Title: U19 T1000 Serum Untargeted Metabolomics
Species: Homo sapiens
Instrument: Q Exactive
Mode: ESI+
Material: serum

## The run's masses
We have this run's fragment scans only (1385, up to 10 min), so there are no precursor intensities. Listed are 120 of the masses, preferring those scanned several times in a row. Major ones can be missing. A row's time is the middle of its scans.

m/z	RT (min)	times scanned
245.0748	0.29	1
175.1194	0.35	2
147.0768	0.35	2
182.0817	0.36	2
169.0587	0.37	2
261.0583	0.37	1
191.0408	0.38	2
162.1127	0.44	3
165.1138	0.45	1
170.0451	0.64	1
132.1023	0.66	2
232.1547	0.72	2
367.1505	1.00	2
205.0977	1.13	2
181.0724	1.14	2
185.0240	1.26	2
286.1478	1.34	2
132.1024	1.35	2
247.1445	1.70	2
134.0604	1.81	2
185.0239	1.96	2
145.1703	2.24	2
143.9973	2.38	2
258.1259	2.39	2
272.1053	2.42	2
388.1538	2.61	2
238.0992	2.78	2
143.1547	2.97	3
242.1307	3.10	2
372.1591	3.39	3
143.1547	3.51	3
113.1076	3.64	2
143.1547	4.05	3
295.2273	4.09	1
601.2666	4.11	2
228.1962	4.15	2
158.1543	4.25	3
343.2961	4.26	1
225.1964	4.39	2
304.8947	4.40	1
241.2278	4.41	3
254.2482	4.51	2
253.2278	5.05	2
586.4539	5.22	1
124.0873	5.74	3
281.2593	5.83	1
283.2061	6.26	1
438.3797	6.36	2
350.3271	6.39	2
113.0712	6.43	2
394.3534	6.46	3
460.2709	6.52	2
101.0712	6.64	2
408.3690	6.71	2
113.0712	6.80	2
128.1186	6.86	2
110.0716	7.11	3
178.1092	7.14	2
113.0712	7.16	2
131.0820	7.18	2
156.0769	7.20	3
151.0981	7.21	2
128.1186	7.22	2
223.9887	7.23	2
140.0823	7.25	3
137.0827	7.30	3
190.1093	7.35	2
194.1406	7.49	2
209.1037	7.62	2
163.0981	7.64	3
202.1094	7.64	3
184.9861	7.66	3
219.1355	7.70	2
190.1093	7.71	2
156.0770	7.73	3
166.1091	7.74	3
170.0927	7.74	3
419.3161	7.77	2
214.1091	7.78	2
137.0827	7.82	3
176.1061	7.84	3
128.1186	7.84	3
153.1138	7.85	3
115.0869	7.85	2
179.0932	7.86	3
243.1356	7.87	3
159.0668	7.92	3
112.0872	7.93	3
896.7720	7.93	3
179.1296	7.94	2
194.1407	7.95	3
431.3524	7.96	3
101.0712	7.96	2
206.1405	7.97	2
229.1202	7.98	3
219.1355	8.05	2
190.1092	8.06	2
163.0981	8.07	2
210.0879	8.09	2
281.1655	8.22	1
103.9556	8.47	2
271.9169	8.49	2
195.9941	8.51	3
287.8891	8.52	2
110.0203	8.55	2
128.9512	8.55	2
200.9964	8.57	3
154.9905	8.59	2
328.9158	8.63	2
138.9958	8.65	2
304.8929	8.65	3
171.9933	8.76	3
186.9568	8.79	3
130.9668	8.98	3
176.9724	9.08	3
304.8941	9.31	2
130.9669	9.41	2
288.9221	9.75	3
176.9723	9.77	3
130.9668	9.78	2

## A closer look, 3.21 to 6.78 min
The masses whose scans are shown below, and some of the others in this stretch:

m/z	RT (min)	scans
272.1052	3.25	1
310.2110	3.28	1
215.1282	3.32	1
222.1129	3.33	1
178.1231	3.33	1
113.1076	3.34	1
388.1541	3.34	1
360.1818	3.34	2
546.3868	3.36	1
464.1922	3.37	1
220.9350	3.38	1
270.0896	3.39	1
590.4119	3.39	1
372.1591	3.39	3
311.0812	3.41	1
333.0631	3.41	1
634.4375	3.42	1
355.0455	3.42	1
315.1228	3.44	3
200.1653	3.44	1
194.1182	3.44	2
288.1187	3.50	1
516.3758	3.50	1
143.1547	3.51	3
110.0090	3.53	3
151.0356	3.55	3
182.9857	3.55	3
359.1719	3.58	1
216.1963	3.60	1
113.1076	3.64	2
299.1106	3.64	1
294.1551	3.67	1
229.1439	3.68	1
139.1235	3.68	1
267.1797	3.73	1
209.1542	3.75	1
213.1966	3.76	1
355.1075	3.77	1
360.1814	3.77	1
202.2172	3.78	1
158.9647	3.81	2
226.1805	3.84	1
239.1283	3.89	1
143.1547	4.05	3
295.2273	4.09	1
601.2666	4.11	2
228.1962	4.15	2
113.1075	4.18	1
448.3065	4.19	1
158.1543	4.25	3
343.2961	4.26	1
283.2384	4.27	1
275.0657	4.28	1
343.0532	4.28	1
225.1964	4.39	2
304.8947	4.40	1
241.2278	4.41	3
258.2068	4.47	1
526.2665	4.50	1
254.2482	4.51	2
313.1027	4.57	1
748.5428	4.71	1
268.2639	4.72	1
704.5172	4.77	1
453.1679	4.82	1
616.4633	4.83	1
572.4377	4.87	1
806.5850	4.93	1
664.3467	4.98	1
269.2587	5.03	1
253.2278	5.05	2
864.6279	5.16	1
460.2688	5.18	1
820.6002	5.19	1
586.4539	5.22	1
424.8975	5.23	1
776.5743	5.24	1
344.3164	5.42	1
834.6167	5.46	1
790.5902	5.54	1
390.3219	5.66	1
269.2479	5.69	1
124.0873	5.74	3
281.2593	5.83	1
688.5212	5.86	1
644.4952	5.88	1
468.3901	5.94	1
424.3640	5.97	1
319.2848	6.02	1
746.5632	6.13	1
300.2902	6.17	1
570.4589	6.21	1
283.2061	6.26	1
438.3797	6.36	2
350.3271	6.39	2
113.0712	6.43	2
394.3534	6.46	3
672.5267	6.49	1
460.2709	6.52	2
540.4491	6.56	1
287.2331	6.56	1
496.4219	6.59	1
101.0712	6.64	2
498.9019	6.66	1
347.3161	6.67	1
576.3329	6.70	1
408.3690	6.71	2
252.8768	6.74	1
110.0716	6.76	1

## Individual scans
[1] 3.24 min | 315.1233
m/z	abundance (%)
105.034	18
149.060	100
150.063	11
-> [M+H]+ of C18H18O5, probably Diethylene glycol dibenzoate, O=C(OCCOCCOC(=O)c1ccccc1)c1ccccc1. This scan alone may not settle the call. (p = 0.81).
Peaks:
- 105.034 C7H5O+ benzoyl
- 149.060 C9H9O2+ (*CCOC(=O)c1ccccc1)
Candidates for C18H18O5 [M+H]+, with the chance of each:
- 0.81 Diethylene glycol dibenzoate, O=C(OCCOCCOC(=O)c1ccccc1)c1ccccc1
- 0.19 none of these

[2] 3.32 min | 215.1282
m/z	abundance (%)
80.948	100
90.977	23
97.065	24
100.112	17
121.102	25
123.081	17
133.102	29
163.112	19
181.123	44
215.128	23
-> Ion formula probably C11H19O4+.

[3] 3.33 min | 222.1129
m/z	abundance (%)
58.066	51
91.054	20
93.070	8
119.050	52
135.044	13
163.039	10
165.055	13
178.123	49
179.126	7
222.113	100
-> The ion is C12H16NO3+. (p = 1.00).
Peaks:
- 58.066 C3H8N+
- 91.054 C7H7+
- 93.070 C7H9+
- 119.050 C8H7O+
- 135.044 C8H7O2+ (loss of C4H9NO)
- 163.039 C9H7O3+ (loss of C3H9N)
- 165.055 C9H9O3+ (loss of C3H7N)
- 178.123 C11H16NO+ (loss of CO2)
- 222.113 C12H16NO3+ precursor

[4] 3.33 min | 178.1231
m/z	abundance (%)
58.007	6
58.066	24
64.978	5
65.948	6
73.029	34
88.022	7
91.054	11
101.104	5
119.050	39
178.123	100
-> The ion is C11H16NO+. (p = 1.00).
Peaks:
- 58.066 C3H8N+
- 91.054 C7H7+ (loss of C4H9NO)
- 119.050 C8H7O+ (loss of C3H9N)
- 178.123 C11H16NO+ precursor

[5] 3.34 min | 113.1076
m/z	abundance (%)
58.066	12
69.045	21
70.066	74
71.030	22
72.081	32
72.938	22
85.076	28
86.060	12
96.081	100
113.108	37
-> The ion is C6H13N2+. (p = 1.00).
Peaks:
- 58.066 C3H8N+ (loss of C3H5N)
- 69.045 C3H5N2+ (loss of C3H8)
- 70.066 C4H8N+ (loss of C2H5N)
- 72.081 C4H10N+ (loss of C2H3N)
- 85.076 C4H9N2+ (loss of C2H4)
- 96.081 C6H10N+ (loss of NH3)
- 113.108 C6H13N2+ precursor

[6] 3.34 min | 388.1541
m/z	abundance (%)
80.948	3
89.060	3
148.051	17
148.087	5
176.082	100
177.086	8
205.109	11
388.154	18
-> Tentatively 4'-hydroxytrazodone, O=c1n(CCCN2CCN(c3ccc(O)c(Cl)c3)CC2)nc2ccccn12 (C19H22ClN5O2, [M+H]+). (p = 0.61).
Peaks:
- 148.051 C7H6N3O+
- 148.087 C8H10N3+
- 176.082 C9H10N3O+
- 205.109 C10H13N4O+
- 388.154 C19H23ClN5O2+ precursor
Candidates for C19H22ClN5O2 [M+H]+, with the chance of each:
- 0.61 4'-hydroxytrazodone, O=c1n(CCCN2CCN(c3ccc(O)c(Cl)c3)CC2)nc2ccccn12
- 0.04 O=c1n(CCC[N+]2([O-])CCN(c3cccc(Cl)c3)CC2)nc2ccccn12
- 0.35 none of these

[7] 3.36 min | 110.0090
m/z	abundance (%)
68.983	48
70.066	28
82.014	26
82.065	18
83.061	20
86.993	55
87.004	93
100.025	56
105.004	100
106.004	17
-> Probably not a sample metabolite as such: magnesium adduct ion, MgC3H4NO2+. (p = 0.78)

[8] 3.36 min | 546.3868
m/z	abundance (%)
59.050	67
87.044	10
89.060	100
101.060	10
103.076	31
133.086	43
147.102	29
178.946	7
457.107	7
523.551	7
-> Ion formula probably C25H56NO11+. (p = 0.61).
Peaks:
- 59.050 C3H7O+
- 87.044 C4H7O2+
- 89.060 C4H9O2+
- 101.060 C5H9O2+
- 103.076 C5H11O2+
- 133.086 C6H13O3+
- 147.102 C7H15O3+
Candidates for C25H52O11 [M+NH4]+, with the chance of each:
- 0.24 CCCCOCCOCCOCCOCCOCCOCCOCCOCCOCCOCCOC
- 0.76 none of these

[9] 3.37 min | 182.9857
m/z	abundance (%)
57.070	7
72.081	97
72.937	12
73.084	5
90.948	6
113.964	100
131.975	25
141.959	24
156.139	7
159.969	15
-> Probably not a sample metabolite as such: iron adduct ion, FeC5H7N2O2+. (p = 0.82)

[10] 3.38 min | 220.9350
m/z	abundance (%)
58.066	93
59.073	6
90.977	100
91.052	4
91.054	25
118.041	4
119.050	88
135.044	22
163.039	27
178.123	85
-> No confident formula. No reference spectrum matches.

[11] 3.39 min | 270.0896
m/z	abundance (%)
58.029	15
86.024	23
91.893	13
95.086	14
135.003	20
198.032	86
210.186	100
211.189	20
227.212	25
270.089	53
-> Small ions: 95.086 C7H11+, 86.024 C3H4NO2+, 58.029 C2H4NO+. No confident formula. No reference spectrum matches.

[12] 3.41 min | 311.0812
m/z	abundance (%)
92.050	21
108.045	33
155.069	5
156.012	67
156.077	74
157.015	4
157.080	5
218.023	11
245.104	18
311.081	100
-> [M+H]+ of Sulfadimethoxine (C12H14N4O4S); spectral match. COc1cc(NS(=O)(=O)c2ccc(N)cc2)nc(OC)n1 Could also be Sulfadoxine (COc1ncnc(NS(=O)(=O)c2ccc(N)cc2)c1OC).
Peaks:
- 92.050 C6H6N+
- 108.045 C6H6NO+
- 156.012 C6H6NO2S+
- 156.077 C6H10N3O2+
- 218.023 C6H8N3O4S+ (loss of C6H7N)
- 245.104 C12H13N4O2+ (loss of H2O2S)
- 311.081 C12H15N4O4S+ precursor

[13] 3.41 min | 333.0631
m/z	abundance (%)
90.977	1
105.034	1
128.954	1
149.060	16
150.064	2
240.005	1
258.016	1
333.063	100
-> Elutes with scan 12, and the two masses fit one molecule, C12H14N4O4S, as [M+H]+ there and [M+Na]+ here. Tentatively Sulfadimethoxine, COc1cc(NS(=O)(=O)c2ccc(N)cc2)nc(OC)n1 (C12H14N4O4S, [M+Na]+). This ion alone may not settle the call. (p = 0.61).
Peaks:
- 105.034 C7H5O+
- 149.060 C9H9O2+
- 333.063 C12H14N4NaO4S+ precursor

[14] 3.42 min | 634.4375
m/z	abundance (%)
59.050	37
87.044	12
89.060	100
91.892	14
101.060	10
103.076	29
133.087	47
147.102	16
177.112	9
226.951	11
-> Ion C29H64NO13+, likely [M+NH4]+ of C29H60O13; structure open. (p = 0.89). Class: Organooxygen compounds.
Peaks:
- 59.050 C3H7O+
- 87.044 C4H7O2+
- 89.060 C4H9O2+
- 101.060 C5H9O2+
- 103.076 C5H11O2+
- 133.087 C6H13O3+
- 147.102 C7H15O3+
- 177.112 C8H17O4+

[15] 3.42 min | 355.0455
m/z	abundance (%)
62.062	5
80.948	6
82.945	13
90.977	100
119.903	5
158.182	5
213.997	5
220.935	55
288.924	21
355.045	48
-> Comes out with scan 12, and the two masses fit one molecule, C12H14N4O4S, as [M+H]+ there and [M+2Na-H]+ here. Going by this scan only: Likely inorganic or metal-containing ion. (p = 0.80)

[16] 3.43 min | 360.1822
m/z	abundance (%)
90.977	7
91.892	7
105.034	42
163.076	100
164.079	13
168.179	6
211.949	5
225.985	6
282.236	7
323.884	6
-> Ion C20H26NO5+, likely [M+NH4]+ of C20H22O5; structure open. (p = 0.84). Class: Benzene and substituted derivatives. This scan alone may not settle the call.
Peaks:
- 105.034 C7H5O+
- 163.076 C10H11O2+
Candidates for C20H22O5 [M+NH4]+, with the chance of each:
- 0.25 Di(propylene glycol) dibenzoate, CC(COCC(C)OC(=O)c1ccccc1)OC(=O)c1ccccc1
- 0.11 2-(2-benzoyloxypropoxy)propyl benzoate, CC(COC(=O)c1ccccc1)OCC(C)OC(=O)c1ccccc1
- 0.08 3-(3-benzoyloxypropoxy)propyl benzoate, O=C(OCCCOCCCOC(=O)c1ccccc1)c1ccccc1
- 0.04 2-(1-benzoyloxypropan-2-yloxy)propyl benzoate, CC(COC(=O)c1ccccc1)OC(C)COC(=O)c1ccccc1
- 0.52 none of these

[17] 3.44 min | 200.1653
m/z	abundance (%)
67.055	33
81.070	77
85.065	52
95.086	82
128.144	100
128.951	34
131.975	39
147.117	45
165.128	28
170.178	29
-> The ion is C11H22NO2+. This scan alone may not settle the call. (p = 0.91).
Peaks:
- 67.055 C5H7+
- 81.070 C6H9+
- 85.065 C5H9O+
- 95.086 C7H11+
- 147.117 C11H15+ (loss of 2 H2O + NH3)
- 165.128 C11H17O+ (loss of H2O + NH3)

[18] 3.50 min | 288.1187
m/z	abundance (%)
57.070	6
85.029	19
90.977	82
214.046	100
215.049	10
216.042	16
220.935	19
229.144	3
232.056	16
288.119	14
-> Precursor loses C4H8 to 232.056. Small ions: 85.029 C4H5O2+, 57.070 C4H9+. No confident formula. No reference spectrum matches.

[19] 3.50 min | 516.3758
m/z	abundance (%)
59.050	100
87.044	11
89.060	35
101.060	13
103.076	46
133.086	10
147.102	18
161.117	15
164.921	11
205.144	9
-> Ion formula probably C24H54NO10+. This spectrum alone may not be enough to confirm it. (p = 0.60).
Peaks:
- 59.050 C3H7O+
- 87.044 C4H7O2+
- 89.060 C4H9O2+
- 101.060 C5H9O2+
- 103.076 C5H11O2+
- 133.086 C6H13O3+
- 147.102 C7H15O3+
- 161.117 C8H17O3+
- 205.144 C10H21O4+

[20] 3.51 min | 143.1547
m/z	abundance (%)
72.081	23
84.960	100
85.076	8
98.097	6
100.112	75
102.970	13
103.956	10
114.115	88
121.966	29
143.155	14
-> Ion C8H19N2+, likely [M+H]+ of C8H18N2; structure open. (p = 0.75).
Peaks:
- 72.081 C4H10N+ (loss of C4H9N)
- 85.076 C4H9N2+ (loss of C4H10)
- 98.097 C6H12N+ (loss of C2H7N)
- 100.112 C6H14N+ (loss of C2H5N)
- 143.155 C8H19N2+ precursor

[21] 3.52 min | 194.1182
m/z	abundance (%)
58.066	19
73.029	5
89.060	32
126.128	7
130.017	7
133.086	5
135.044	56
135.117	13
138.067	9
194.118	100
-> Ion formula probably C11H16NO2+. (p = 0.66).
Peaks:
- 58.066 C3H8N+
- 73.029 C3H5O2+
- 135.044 C8H7O2+ (loss of C3H9N)
- 135.117 C10H15+ (loss of CHNO2)
- 194.118 C11H16NO2+ precursor
Candidates for C11H16NO2 [M]+, with the chance of each:
- 0.38 (3-carboxyphenyl)methyl-trimethylazanium, C[N+](C)(C)Cc1cccc(C(=O)O)c1
- 0.05 (4-carboxyphenyl)methyl-trimethylazanium, C[N+](C)(C)Cc1ccc(C(=O)O)cc1
- 0.57 none of these

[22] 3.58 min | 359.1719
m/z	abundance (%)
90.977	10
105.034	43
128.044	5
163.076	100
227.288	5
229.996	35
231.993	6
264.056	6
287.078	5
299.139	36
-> Ranked ion formulas (unconfirmed): C18H23N4O4+, score 0.56. The first would be C18H22N4O4 as [M+H]+. If C18H23N4O4+: fragments: 299.139 C17H19N2O3+, 287.078 C13H11N4O4+, 163.076 C10H11O2+, 105.034 C7H5O+. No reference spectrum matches.

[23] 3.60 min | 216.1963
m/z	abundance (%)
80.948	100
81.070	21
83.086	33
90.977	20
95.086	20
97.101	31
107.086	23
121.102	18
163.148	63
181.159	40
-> The ion is C12H26NO2+. (p = 1.00).
Peaks:
- 81.070 C6H9+
- 83.086 C6H11+
- 95.086 C7H11+
- 97.101 C7H13+
- 107.086 C8H11+
- 121.102 C9H13+
- 163.148 C12H19+ (loss of 2 H2O + NH3)
- 181.159 C12H21O+ (loss of H2O + NH3)
Candidates for C12H25NO2 [M+H]+, with the chance of each:
- 0.15 12-hydroxydodecanamide, NC(=O)CCCCCCCCCCCO
- 0.07 3-hydroxydodecanamide, CCCCCCCCCC(O)CC(N)=O
- 0.78 none of these

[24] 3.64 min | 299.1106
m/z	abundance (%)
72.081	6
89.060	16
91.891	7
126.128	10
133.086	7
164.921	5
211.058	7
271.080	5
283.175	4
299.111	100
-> Precursor loses C2H4 to 271.080. Small ions: 133.086 C6H13O3+, 89.060 C4H9O2+, 72.081 C4H10N+. No confident formula. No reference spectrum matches.

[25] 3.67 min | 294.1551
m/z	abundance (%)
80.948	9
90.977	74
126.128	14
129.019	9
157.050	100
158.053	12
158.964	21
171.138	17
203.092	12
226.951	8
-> [M+NH4]+ of C12H20O7, probably Triethyl citrate, CCOC(=O)CC(O)(CC(=O)OCC)C(=O)OCC. (p = 0.88).
Peaks:
- 129.019 C5H5O4+
- 157.050 C7H9O4+
- 171.138 C10H19O2+
- 203.092 C9H15O5+ (loss of C3H9NO2)
Candidates for C12H20O7 [M+NH4]+, with the chance of each:
- 0.88 Triethyl citrate, CCOC(=O)CC(O)(CC(=O)OCC)C(=O)OCC
- 0.12 none of these

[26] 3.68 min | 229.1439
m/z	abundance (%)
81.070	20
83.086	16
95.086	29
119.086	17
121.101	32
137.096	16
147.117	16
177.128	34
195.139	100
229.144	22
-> Level 4: C12H20O4 | [M+H]+.
Peaks:
- 81.070 C6H9+
- 83.086 C6H11+
- 95.086 C7H11+
- 119.086 C9H11+
- 121.101 C9H13+
- 137.096 C9H13O+ (loss of C3H8O3)
- 147.117 C11H15+
- 229.144 C12H21O4+ precursor

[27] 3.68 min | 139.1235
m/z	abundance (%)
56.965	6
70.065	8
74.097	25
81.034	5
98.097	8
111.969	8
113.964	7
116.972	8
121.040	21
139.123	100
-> Ion formula probably C8H15N2+. This spectrum alone may not be enough to confirm it.

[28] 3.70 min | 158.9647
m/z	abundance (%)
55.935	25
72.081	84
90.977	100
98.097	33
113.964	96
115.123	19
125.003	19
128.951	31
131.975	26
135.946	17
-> Likely salt cluster ion. (p = 0.80)

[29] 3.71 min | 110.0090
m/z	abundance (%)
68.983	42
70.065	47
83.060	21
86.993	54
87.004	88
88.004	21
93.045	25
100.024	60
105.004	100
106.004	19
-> Probably not a sample metabolite as such: magnesium adduct ion, MgC3H4NO2+. (p = 0.78)

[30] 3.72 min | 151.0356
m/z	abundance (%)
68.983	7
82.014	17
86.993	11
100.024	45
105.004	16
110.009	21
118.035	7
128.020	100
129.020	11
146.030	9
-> Probably not a sample metabolite as such: magnesium adduct ion, MgC5H7N2O2+. (p = 0.79)

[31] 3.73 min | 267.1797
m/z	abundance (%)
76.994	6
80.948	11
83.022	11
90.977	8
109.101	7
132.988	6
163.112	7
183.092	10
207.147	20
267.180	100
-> Small ions: 163.112 C11H15O+. No confident formula. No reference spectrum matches.

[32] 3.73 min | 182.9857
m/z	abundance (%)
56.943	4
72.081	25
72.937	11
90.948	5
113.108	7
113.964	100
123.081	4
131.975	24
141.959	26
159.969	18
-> Likely inorganic or metal-containing ion. (p = 0.80)

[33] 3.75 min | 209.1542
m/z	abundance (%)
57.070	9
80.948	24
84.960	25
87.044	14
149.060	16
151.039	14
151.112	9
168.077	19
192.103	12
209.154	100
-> Small ions: 151.112 C10H15O+, 87.044 C4H7O2+, 57.070 C4H9+. No confident formula. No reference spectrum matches.

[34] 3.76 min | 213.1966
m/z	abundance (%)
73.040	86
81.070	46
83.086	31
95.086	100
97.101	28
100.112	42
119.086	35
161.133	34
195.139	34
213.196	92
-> Ion C12H25N2O+, likely [M+H]+ of C12H24N2O; structure open. (p = 0.83).
Peaks:
- 73.040 C2H5N2O+
- 81.070 C6H9+
- 83.086 C6H11+
- 95.086 C7H11+
- 97.101 C7H13+
- 100.112 C6H14N+
- 213.196 C12H25N2O+ precursor

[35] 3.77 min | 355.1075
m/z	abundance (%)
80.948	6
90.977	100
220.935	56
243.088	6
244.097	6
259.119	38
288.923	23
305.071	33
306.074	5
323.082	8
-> The ion is C14H19N4O5S+. This scan alone may not settle the call. Much of the strong signal is not assigned to this ion.

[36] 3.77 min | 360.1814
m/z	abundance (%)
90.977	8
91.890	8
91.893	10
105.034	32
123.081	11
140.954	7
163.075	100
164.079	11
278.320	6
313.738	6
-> Ion C20H26NO5+, likely [M+NH4]+ of C20H22O5; structure open. (p = 0.84). Class: Benzene and substituted derivatives. This scan alone may not settle the call.
Peaks:
- 105.034 C7H5O+
- 123.081 C8H11O+
- 163.075 C10H11O2+
Candidates for C20H22O5 [M+NH4]+, with the chance of each:
- 0.25 Di(propylene glycol) dibenzoate, CC(COCC(C)OC(=O)c1ccccc1)OC(=O)c1ccccc1
- 0.11 2-(2-benzoyloxypropoxy)propyl benzoate, CC(COC(=O)c1ccccc1)OCC(C)OC(=O)c1ccccc1
- 0.08 3-(3-benzoyloxypropoxy)propyl benzoate, O=C(OCCCOCCCOC(=O)c1ccccc1)c1ccccc1
- 0.04 2-(1-benzoyloxypropan-2-yloxy)propyl benzoate, CC(COC(=O)c1ccccc1)OC(C)COC(=O)c1ccccc1
- 0.52 none of these

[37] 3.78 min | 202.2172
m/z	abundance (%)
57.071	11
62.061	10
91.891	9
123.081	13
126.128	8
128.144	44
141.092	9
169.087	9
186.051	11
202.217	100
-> Ion formula probably C12H28NO+.

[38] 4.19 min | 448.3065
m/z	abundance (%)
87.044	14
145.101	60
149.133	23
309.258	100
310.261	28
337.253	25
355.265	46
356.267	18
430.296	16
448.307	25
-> The ion is C26H42NO5+. (p = 1.00).
Peaks:
- 87.044 C4H7O2+
- 145.101 C11H13+
- 149.133 C11H17+
- 309.258 C23H33+
- 337.253 C24H33O+
- 355.265 C24H35O2+ (loss of C2H7NO3)
- 430.296 C26H40NO4+ (loss of H2O)
- 448.307 C26H42NO5+ precursor

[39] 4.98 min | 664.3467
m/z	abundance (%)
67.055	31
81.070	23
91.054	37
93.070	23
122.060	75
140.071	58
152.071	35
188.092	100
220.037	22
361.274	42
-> Ion C31H55NO12P+, likely [M+H]+ of C31H54NO12P; structure open. (p = 0.90).
Peaks:
- 67.055 C5H7+
- 81.070 C6H9+
- 91.054 C7H7+
- 93.070 C7H9+
- 122.060 C7H8NO+
- 140.071 C7H10NO2+
- 152.071 C8H10NO2+
- 188.092 C8H14NO4+
- 220.037 C7H11NO5P+
- 361.274 C23H37O3+
Candidates for C31H54NO12P [M+H]+, with the chance of each:
- 0.14 CCCCCC=CCC=CCC=CCC=CCCCC(=O)OC(CO)COP(=O)(O)OCCNCC1(O)OCC(O)C(O)C1O (in silico)
- 0.08 CCCCCC=CCC=CCC=CCC=CCCCC(=O)OCC(O)COP(=O)(O)OCCNCC1(O)OCC(O)C(O)C1O (in silico)
- 0.78 none of these

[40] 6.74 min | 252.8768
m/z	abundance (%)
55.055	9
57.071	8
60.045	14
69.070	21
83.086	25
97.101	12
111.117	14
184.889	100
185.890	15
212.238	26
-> No confident formula. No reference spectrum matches.

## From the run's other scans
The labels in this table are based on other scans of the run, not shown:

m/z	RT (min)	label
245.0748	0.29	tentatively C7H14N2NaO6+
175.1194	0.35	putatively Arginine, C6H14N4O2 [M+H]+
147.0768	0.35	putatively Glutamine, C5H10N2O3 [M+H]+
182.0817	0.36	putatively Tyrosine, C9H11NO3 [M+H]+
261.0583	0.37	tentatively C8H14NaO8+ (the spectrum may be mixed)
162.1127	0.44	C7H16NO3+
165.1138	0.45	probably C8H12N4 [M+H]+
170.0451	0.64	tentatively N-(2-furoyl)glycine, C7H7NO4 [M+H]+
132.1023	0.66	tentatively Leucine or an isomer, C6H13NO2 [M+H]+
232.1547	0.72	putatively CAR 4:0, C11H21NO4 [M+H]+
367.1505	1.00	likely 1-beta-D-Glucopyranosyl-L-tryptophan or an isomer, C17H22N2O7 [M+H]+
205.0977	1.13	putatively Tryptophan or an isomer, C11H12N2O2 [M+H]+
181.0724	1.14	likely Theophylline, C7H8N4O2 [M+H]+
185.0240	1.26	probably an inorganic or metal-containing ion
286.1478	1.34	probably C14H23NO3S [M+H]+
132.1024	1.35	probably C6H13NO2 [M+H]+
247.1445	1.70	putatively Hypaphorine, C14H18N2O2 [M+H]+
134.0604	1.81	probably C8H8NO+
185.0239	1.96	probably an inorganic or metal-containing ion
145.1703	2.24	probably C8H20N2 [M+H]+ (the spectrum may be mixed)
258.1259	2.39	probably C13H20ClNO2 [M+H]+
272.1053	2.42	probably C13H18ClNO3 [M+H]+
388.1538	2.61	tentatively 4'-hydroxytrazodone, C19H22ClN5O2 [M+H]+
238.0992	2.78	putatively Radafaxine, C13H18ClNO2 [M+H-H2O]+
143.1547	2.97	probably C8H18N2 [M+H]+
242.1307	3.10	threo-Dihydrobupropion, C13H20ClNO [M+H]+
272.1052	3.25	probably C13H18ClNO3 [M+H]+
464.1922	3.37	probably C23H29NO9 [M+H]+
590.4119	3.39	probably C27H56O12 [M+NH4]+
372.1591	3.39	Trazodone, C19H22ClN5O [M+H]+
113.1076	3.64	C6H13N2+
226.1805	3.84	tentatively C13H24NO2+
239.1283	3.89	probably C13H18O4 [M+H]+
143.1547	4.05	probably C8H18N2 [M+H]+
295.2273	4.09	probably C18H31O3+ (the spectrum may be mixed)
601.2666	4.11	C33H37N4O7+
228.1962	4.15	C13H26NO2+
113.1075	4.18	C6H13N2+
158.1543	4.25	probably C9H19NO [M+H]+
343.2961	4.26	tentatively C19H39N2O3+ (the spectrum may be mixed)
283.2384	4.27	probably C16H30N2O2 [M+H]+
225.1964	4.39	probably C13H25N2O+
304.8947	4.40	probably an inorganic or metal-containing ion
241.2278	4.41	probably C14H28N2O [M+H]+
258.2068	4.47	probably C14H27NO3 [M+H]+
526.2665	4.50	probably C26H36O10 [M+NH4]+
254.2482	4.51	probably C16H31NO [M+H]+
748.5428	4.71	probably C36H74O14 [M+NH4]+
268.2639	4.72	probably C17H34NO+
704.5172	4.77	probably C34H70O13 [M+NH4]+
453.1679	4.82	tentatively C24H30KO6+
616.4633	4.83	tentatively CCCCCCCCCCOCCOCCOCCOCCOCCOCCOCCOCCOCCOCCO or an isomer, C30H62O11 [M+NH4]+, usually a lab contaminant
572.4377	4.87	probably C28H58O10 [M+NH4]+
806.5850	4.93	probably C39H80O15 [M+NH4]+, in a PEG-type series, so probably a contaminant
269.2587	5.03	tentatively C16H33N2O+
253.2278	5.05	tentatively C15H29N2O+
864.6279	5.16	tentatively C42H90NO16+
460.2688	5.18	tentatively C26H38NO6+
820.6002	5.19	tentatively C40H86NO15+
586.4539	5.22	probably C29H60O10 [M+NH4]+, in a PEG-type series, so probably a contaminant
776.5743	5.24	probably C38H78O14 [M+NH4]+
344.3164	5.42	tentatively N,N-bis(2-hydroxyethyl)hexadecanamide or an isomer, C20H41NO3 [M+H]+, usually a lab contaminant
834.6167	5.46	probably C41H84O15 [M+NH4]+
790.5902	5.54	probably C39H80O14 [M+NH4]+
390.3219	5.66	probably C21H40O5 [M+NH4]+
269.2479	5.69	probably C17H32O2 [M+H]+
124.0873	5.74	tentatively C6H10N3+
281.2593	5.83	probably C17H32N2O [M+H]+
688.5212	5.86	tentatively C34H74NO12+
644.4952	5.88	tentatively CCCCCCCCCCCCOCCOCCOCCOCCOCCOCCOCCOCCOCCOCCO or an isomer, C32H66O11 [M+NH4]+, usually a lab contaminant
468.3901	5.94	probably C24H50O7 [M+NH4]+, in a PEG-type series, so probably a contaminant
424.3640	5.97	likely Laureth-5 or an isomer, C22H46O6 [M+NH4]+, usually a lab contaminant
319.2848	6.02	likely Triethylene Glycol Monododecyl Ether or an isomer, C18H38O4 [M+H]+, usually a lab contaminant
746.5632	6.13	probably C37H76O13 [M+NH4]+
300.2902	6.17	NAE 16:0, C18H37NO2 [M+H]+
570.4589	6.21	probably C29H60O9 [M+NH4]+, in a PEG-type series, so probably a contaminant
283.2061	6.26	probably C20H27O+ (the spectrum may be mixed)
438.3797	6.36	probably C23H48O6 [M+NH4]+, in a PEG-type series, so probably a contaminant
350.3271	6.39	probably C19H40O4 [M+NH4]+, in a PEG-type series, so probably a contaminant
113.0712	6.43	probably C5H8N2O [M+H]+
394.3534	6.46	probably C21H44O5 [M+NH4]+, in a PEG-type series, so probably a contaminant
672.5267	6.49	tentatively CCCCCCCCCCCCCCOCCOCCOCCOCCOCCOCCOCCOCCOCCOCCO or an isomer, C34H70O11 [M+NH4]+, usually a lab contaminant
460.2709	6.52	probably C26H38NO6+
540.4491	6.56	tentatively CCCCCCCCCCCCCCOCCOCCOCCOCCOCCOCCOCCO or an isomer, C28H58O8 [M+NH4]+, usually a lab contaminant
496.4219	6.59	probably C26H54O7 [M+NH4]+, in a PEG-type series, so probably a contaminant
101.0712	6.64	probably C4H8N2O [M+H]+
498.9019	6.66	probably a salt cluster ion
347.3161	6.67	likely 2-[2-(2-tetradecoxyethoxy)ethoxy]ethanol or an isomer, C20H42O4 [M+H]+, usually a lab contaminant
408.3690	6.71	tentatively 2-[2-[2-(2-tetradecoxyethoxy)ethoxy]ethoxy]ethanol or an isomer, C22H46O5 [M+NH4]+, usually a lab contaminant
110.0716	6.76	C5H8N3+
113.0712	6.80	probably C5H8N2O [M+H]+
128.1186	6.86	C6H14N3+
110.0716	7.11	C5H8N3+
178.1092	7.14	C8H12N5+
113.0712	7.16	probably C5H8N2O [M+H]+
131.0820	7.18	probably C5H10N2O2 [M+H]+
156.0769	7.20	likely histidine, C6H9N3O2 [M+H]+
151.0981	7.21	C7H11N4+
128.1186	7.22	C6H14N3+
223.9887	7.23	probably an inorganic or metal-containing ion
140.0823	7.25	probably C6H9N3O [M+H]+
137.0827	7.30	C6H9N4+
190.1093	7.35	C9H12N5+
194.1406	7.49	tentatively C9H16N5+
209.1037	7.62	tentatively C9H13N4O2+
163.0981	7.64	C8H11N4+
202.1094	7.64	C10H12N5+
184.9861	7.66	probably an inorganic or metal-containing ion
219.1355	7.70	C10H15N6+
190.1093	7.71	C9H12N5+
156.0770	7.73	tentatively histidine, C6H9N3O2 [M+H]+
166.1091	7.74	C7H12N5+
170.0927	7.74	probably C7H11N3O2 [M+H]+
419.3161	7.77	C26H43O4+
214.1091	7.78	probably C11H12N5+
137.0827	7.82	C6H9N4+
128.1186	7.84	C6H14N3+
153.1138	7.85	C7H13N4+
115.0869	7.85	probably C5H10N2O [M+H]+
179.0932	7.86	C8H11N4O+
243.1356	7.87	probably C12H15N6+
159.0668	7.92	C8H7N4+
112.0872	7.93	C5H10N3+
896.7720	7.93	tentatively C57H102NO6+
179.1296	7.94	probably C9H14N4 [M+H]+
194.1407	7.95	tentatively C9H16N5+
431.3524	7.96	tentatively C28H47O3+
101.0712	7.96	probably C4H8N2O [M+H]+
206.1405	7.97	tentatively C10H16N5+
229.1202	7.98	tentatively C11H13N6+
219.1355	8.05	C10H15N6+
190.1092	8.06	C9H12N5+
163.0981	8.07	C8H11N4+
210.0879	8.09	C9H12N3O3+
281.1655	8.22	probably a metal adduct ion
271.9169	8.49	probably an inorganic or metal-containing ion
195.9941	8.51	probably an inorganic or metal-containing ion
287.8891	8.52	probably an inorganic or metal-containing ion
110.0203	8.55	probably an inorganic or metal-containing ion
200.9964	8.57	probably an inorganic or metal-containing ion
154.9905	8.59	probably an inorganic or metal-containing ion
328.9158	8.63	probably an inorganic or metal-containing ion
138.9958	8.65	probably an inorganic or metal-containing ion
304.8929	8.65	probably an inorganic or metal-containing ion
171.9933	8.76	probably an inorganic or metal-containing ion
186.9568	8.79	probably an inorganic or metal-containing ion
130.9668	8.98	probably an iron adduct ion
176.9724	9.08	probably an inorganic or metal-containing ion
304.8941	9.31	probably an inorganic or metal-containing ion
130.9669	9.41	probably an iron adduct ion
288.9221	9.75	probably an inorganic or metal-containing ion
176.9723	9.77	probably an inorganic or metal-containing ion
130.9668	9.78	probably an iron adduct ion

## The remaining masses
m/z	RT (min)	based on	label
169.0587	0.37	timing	probably [M+Na]+ of the molecule that gives 147.0768 (putatively Glutamine)
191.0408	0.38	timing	probably [M+2Na-H]+ of the molecule that gives 147.0768 (putatively Glutamine)
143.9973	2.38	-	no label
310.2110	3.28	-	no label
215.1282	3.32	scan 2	tentatively C11H19O4+
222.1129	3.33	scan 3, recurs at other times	C12H16NO3+ (perhaps background, or a peak's tail)
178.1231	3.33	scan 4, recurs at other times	C11H16NO+ (perhaps background, or a peak's tail)
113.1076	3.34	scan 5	C6H13N2+
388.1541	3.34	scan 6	tentatively 4'-hydroxytrazodone, C19H22ClN5O2 [M+H]+
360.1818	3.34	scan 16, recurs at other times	probably C20H22O5 [M+NH4]+ (perhaps background, or a peak's tail)
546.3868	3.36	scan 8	tentatively C25H56NO11+
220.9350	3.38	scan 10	no label
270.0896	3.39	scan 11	no label
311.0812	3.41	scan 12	putatively Sulfadimethoxine or an isomer, C12H14N4O4S [M+H]+, often an added standard
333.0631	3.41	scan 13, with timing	probably [M+Na]+ of the molecule that gives 311.0812 (putatively Sulfadimethoxine or an isomer), often an added standard
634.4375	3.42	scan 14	probably C29H60O13 [M+NH4]+
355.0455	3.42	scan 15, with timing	probably [M+2Na-H]+ of the molecule that gives 311.0812 (putatively Sulfadimethoxine or an isomer), often an added standard
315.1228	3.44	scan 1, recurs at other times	likely Diethylene glycol dibenzoate, C18H18O5 [M+H]+, usually a lab contaminant (perhaps background, or a peak's tail)
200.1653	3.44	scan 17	probably C11H22NO2+
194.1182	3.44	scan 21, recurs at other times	tentatively C11H16NO2+ (perhaps background, or a peak's tail)
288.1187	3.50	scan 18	no label
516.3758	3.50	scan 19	tentatively C24H54NO10+
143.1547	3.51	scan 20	probably C8H18N2 [M+H]+
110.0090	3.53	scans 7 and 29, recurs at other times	probably a magnesium adduct ion (perhaps background, or a peak's tail)
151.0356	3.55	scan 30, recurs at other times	probably a magnesium adduct ion (perhaps background, or a peak's tail)
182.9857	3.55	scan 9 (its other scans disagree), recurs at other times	probably an iron adduct ion (perhaps background, or a peak's tail)
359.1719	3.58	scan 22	no label
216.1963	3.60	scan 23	C12H26NO2+
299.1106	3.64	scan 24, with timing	probably [M+Na]+ of the molecule that gives 294.1551 (likely Triethyl citrate), usually a lab contaminant
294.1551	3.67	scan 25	likely Triethyl citrate, C12H20O7 [M+NH4]+, usually a lab contaminant
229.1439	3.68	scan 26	probably C12H20O4 [M+H]+
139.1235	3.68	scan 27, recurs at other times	tentatively C8H15N2+ (perhaps background, or a peak's tail)
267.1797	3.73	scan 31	no label
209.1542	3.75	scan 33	no label
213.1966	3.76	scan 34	probably C12H24N2O [M+H]+
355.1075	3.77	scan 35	probably C14H19N4O5S+ (the spectrum may be mixed)
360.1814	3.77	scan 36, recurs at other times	probably C20H22O5 [M+NH4]+ (perhaps background, or a peak's tail)
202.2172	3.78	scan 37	tentatively C12H28NO+
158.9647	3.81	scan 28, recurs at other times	probably a salt cluster ion (perhaps background, or a peak's tail)
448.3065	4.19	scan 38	C26H42NO5+
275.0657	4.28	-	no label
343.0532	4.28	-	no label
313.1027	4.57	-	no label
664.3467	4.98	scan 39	probably C31H54NO12P [M+H]+
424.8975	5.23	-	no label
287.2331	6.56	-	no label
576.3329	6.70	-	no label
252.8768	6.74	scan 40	no label
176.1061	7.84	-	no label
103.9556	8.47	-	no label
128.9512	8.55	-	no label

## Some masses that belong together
- At 0.35 min, 3 masses probably come from one molecule, putatively Glutamine (C5H10N2O3): 147.0768 [M+H]+, 169.0587 [M+Na]+ and 191.0408 [M+2Na-H]+.
- At 3.41 min, 3 masses probably come from one molecule, putatively Sulfadimethoxine or an isomer (C12H14N4O4S), often an added standard: 311.0812 [M+H]+, 333.0631 [M+Na]+ and 355.0455 [M+2Na-H]+.
- At 3.67 min, 2 masses probably come from one molecule, likely Triethyl citrate (C12H20O7), usually a lab contaminant: 294.1551 [M+NH4]+ and 299.1106 [M+Na]+.